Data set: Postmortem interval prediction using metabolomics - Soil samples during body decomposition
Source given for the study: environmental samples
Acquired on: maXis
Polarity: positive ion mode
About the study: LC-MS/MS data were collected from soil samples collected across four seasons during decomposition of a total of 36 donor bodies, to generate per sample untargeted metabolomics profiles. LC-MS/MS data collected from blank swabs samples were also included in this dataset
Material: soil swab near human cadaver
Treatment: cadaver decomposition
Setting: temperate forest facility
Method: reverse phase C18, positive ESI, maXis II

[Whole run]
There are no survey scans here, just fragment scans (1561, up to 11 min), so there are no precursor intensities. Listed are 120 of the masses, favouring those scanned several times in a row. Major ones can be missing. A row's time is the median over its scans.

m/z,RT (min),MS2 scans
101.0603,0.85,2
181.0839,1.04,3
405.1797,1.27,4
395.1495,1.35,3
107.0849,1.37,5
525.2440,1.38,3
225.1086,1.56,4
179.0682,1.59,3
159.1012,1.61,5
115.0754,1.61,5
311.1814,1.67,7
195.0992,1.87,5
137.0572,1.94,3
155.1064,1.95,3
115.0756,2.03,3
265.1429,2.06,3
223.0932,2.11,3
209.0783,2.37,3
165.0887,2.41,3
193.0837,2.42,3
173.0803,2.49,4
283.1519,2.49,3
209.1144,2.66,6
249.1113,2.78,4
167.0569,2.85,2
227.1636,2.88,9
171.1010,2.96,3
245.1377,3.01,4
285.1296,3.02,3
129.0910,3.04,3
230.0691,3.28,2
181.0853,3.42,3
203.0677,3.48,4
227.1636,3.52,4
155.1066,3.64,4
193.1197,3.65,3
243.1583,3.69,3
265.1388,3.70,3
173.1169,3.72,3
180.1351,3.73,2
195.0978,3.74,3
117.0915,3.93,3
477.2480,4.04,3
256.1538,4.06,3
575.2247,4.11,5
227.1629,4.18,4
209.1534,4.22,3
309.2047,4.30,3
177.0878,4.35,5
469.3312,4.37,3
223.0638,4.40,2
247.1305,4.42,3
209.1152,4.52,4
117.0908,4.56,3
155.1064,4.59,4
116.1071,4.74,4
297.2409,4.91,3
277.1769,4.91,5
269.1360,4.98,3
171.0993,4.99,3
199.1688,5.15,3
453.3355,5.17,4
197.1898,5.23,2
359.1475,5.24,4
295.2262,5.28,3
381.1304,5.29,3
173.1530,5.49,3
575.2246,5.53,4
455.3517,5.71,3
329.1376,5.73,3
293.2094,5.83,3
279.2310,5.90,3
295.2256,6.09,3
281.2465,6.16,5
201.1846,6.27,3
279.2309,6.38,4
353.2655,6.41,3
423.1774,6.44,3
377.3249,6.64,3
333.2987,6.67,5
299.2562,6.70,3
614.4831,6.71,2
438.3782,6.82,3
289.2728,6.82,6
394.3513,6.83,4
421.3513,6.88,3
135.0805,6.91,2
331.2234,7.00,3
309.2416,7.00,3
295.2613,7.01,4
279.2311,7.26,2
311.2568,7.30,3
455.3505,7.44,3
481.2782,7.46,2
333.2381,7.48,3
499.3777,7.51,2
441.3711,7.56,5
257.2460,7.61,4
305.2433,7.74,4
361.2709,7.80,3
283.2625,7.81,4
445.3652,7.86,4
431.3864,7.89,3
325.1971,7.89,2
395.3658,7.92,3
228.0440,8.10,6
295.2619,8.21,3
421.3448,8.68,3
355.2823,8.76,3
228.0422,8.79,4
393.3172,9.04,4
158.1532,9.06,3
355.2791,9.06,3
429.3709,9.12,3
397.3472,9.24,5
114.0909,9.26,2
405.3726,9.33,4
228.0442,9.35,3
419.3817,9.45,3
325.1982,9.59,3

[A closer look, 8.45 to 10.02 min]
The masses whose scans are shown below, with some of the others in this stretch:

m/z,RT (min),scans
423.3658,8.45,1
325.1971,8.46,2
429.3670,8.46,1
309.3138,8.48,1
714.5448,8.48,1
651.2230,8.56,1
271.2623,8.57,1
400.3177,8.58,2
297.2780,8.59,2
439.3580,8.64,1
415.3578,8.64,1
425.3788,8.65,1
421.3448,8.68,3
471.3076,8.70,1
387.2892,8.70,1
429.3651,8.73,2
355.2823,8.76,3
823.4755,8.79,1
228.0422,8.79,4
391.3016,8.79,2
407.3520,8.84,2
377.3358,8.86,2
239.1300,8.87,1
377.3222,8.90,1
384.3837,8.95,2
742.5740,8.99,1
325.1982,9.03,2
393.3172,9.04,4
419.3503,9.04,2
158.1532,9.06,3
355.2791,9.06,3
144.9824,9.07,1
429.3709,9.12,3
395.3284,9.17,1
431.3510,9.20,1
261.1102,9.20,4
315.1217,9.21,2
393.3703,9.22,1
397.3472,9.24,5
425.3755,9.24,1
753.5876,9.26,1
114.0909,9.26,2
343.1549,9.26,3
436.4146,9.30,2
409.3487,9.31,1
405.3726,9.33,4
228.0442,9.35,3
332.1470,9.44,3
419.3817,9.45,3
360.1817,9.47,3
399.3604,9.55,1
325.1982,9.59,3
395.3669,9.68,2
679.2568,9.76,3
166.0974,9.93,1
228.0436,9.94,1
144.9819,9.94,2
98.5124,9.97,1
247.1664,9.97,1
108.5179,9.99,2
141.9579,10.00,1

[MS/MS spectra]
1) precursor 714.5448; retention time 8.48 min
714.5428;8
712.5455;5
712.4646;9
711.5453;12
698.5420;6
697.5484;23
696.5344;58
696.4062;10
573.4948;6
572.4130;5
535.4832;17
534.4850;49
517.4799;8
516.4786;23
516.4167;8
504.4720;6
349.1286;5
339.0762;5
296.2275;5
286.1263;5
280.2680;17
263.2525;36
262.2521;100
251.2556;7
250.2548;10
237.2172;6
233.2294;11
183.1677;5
Tentatively the lipid HexCer 34:2;O3 (C40H75NO9, [M+H]+). (p = 0.58).
Assigned peaks: 714.5428: precursor; 696.5344: C40H74NO8+ (loss of H2O); 572.4130: C31H58NO8+ (loss of C9H18O); 535.4832: C38H63O+; 534.4850: C34H64NO3+ (loss of C6H12O6); 516.4786: C34H62NO2+ (loss of C6H14O7); 504.4720: C33H62NO2+; 286.1263: C13H20NO6+; 262.2521: C18H32N+; 250.2548: C17H32N+

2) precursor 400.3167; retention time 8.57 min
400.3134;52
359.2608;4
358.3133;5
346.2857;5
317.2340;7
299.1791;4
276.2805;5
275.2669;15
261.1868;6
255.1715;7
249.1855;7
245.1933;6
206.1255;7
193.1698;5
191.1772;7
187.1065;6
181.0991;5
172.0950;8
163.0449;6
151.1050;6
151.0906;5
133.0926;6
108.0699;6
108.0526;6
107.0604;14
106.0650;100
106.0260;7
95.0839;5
Formula candidates: C21H42N3O4+, score 0.13.

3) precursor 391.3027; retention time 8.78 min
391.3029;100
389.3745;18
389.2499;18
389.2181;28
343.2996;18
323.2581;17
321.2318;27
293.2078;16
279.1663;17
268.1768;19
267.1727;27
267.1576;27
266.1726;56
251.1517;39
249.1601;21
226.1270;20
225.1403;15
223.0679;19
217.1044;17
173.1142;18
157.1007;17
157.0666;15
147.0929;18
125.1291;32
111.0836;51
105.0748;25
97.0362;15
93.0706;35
Mass differences fit CH4S to 343.2996. By mass alone: 93.0706 C7H9+.

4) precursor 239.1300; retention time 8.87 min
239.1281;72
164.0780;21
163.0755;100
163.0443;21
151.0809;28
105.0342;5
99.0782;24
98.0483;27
Composition C13H19O4+; not identified further. A better scan would help confirm this.

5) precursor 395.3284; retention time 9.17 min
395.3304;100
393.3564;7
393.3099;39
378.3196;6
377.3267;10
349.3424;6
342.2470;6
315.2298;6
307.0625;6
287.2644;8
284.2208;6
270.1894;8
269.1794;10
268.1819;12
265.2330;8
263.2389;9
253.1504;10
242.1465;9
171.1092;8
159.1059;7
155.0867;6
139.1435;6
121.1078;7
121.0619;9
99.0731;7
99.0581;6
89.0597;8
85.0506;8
By mass alone: 89.0597 C4H9O2+.

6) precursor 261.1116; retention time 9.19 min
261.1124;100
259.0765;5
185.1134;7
Best ion formula, uncertain: C15H17O4+. A better scan would help confirm this.

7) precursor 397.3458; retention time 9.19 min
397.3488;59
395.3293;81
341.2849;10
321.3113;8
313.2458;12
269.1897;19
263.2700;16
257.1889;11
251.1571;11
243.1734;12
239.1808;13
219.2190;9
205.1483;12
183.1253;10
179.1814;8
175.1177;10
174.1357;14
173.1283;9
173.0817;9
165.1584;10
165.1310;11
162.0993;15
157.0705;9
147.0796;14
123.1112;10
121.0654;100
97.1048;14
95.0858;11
Best ion formula, uncertain: C28H45O+.

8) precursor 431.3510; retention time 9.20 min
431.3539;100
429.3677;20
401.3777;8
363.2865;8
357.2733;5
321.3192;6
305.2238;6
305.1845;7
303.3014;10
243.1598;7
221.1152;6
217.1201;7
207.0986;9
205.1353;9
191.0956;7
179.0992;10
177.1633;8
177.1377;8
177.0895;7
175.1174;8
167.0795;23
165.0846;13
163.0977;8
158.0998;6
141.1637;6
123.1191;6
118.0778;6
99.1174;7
Mass differences fit C5H8 to 363.2865. By mass alone: 141.1637 C10H21+, 99.1174 C7H15+.

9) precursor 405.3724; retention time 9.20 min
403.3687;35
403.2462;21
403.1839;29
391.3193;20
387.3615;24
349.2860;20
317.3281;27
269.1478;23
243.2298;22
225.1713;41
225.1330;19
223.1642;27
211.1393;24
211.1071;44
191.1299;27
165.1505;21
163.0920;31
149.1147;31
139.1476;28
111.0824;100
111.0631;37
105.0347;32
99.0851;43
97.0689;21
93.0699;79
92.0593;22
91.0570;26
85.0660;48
Mass differences fit H2O to 387.3615. By mass alone: 139.1476 C10H19+.

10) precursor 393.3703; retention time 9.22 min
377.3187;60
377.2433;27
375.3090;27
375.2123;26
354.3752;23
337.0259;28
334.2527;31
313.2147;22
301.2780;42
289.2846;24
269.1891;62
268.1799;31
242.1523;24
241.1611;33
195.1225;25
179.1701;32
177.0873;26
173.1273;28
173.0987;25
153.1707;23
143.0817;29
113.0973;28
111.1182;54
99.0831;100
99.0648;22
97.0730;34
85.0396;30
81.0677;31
By mass alone: 111.1182 C8H15+, 99.0648 C3H7N4+, 85.0396 C3H5N2O+.

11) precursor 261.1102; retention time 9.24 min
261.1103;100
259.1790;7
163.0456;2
Best ion formula, uncertain: C15H17O4+. A better scan would help confirm this.

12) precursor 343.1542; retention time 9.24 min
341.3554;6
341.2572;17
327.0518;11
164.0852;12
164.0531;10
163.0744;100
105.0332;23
[M+H]+ of C20H22O5, probably Di(propylene glycol) dibenzoate, CC(COCC(C)OC(=O)c1ccccc1)OC(=O)c1ccccc1. A better scan would help confirm this. (p = 0.76).
Ranked candidates for C20H22O5 [M+H]+: 0.76 Di(propylene glycol) dibenzoate, CC(COCC(C)OC(=O)c1ccccc1)OC(=O)c1ccccc1; 0.06 2-(2-benzoyloxypropoxy)propyl benzoate, CC(COC(=O)c1ccccc1)OCC(C)OC(=O)c1ccccc1; 0.18 not listed
Assigned peaks: 163.0744: C10H11O2+ (loss of C10H12O3); 105.0332: C7H5O+ benzoyl

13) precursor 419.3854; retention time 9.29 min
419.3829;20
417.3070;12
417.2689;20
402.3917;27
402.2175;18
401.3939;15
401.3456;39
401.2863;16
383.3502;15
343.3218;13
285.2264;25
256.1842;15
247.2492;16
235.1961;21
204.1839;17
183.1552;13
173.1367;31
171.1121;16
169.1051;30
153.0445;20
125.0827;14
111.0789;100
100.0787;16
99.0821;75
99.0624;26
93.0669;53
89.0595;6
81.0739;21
By mass alone: 99.0821 C6H11O+, 89.0595 C4H9O2+.

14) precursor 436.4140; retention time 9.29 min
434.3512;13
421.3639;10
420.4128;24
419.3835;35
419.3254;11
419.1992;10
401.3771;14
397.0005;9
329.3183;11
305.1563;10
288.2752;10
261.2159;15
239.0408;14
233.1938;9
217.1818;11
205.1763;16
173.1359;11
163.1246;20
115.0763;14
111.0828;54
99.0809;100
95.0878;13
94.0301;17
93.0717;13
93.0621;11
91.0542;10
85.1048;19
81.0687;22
Mass differences fit H2O + NH3 to 401.3771. By mass alone: 93.0717 C7H9+.

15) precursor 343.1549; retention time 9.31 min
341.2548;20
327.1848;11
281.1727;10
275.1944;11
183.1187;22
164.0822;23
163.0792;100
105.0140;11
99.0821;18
Best ion formula, uncertain: C20H23O5+. Much of the strong signal is not assigned to this ion.

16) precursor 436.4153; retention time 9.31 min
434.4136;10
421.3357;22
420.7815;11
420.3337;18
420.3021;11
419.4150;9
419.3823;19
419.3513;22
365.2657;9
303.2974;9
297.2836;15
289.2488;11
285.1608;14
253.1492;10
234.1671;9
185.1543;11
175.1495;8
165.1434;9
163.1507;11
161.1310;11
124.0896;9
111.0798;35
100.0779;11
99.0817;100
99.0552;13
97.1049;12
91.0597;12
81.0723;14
Formula candidates: C28H54NO2+, score 0.12.

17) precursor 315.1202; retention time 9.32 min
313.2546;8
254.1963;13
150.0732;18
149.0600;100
[M+H]+ of C18H18O5, probably Diethylene glycol dibenzoate, O=C(OCCOCCOC(=O)c1ccccc1)c1ccccc1. A better scan would help confirm this. (p = 0.82).
Ranked candidates for C18H18O5 [M+H]+: 0.82 Diethylene glycol dibenzoate, O=C(OCCOCCOC(=O)c1ccccc1)c1ccccc1; 0.18 not listed
Assigned peaks: 149.0600: C9H9O2+ (loss of C9H10O3)

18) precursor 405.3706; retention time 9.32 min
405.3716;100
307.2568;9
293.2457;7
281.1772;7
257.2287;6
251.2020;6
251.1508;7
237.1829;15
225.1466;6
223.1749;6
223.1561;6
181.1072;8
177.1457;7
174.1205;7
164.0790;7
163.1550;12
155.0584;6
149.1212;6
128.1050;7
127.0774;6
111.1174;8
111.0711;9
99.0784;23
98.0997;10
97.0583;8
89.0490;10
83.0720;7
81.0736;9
By mass alone: 163.1550 C6H19N4O+, 111.1174 C8H15+.

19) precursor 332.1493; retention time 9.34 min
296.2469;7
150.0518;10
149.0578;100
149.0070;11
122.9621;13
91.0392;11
Best ion formula, uncertain: C18H22NO5+. A better scan would help confirm this. (p = 0.83).
Ranked candidates for C18H18O5 [M+NH4]+: 0.29 Diethylene glycol dibenzoate, O=C(OCCOCCOC(=O)c1ccccc1)c1ccccc1; 0.71 not listed
Assigned peaks: 149.0578: C9H9O2+ (loss of C9H13NO3); 91.0392: C3H7O3+

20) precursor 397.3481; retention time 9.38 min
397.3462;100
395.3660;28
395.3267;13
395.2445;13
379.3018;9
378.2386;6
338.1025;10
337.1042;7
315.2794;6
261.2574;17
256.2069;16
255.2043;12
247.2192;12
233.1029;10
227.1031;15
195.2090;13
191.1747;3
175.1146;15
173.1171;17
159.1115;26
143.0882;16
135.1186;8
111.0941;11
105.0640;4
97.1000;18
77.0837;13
Best ion formula, uncertain: C28H45O+. A better scan would help confirm this.

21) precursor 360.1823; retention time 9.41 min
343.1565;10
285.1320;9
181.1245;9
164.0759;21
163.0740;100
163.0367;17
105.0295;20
Best ion formula, uncertain: C20H26NO5+. A better scan would help confirm this. (p = 0.86).
Assigned peaks: 343.1565: C20H23O5+ (loss of NH3); 163.0740: C10H11O2+ (loss of C10H15NO3)

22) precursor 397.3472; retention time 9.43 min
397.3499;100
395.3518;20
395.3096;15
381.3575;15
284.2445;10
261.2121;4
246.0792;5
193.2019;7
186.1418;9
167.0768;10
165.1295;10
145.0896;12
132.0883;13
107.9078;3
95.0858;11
Best ion formula, uncertain: C28H45O+. A better scan would help confirm this.

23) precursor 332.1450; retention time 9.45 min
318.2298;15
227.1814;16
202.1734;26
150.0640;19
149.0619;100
Best ion formula, uncertain: C18H22NO5+. A better scan would help confirm this. Much of the strong signal is not assigned to this ion.

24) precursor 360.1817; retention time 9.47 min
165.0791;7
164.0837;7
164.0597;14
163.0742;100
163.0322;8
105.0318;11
Tentatively Di(propylene glycol) dibenzoate, CC(COCC(C)OC(=O)c1ccccc1)OC(=O)c1ccccc1 (C20H22O5, [M+NH4]+). (p = 0.61). Class: Benzene and substituted derivatives.
Ranked candidates for C20H22O5 [M+NH4]+: 0.61 Di(propylene glycol) dibenzoate, CC(COCC(C)OC(=O)c1ccccc1)OC(=O)c1ccccc1; 0.14 2-(2-benzoyloxypropoxy)propyl benzoate, CC(COC(=O)c1ccccc1)OCC(C)OC(=O)c1ccccc1; 0.06 2-(1-benzoyloxypropan-2-yloxy)propyl benzoate, CC(COC(=O)c1ccccc1)OC(C)COC(=O)c1ccccc1; 0.04 3-(3-benzoyloxypropoxy)propyl benzoate, O=C(OCCCOCCCOC(=O)c1ccccc1)c1ccccc1; 0.15 not listed
Assigned peaks: 163.0742: C10H11O2+ (loss of C10H15NO3); 105.0318: C7H5O+

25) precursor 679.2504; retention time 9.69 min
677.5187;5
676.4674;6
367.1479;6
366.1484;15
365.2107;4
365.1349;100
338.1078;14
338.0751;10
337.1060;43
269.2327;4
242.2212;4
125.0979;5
No annotation.

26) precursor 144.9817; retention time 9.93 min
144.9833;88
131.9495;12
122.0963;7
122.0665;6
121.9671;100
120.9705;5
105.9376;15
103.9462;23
Best ion formula, uncertain: C5H2N2NaS+. A better scan would help confirm this. Much of the strong signal is not assigned to this ion.

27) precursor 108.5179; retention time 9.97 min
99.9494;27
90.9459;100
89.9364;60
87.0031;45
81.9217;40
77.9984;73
Reads as inorganic or metal-containing ion. A better scan would help confirm this. (p = 0.77)

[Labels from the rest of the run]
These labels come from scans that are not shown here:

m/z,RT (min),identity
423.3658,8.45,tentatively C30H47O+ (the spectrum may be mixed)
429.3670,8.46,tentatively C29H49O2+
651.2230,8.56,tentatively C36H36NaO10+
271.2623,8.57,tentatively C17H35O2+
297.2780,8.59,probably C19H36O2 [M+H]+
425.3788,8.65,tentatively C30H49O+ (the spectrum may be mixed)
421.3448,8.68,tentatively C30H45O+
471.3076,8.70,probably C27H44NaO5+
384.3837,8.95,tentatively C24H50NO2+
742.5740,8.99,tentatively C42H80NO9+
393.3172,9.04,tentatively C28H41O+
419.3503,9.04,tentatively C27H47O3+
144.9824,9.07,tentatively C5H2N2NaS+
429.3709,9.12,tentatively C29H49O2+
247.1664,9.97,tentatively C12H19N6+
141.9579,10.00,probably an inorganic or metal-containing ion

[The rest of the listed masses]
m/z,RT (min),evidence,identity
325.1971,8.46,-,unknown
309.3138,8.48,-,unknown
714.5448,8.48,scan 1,"tentatively HexCer 34:2;O3, C40H75NO9 [M+H]+"
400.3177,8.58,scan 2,unknown
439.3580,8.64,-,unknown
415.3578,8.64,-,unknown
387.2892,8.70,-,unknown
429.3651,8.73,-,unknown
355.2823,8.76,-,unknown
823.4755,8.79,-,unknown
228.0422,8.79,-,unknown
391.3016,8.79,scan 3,unknown
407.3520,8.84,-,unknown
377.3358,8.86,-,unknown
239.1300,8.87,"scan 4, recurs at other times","probably C13H19O4+ (perhaps background, or a peak's tail)"
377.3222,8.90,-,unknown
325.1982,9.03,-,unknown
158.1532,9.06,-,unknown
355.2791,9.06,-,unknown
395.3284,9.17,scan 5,unknown
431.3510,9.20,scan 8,unknown
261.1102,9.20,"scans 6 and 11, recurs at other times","tentatively C15H17O4+ (perhaps background, or a peak's tail)"
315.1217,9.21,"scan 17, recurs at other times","likely Diethylene glycol dibenzoate, C18H18O5 [M+H]+, usually a lab contaminant (perhaps background, or a peak's tail)"
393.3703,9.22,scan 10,unknown
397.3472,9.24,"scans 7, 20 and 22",tentatively C28H45O+
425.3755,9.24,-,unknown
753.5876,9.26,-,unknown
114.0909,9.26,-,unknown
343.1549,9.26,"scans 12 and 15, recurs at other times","likely Di(propylene glycol) dibenzoate, C20H22O5 [M+H]+, usually a lab contaminant (perhaps background, or a peak's tail)"
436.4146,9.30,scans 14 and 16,unknown
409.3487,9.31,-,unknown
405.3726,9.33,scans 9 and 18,unknown
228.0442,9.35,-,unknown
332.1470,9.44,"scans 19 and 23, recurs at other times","tentatively C18H22NO5+ (perhaps background, or a peak's tail)"
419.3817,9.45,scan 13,unknown
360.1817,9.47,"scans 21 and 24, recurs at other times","tentatively Di(propylene glycol) dibenzoate, C20H22O5 [M+NH4]+, usually a lab contaminant (perhaps background, or a peak's tail)"
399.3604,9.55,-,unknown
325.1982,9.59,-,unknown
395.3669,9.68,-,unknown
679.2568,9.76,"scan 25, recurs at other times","unknown (perhaps background, or a peak's tail)"
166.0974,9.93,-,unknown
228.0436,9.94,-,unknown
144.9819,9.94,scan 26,tentatively C5H2N2NaS+ (the spectrum may be mixed)
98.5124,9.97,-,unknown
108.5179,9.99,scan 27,probably an inorganic or metal-containing ion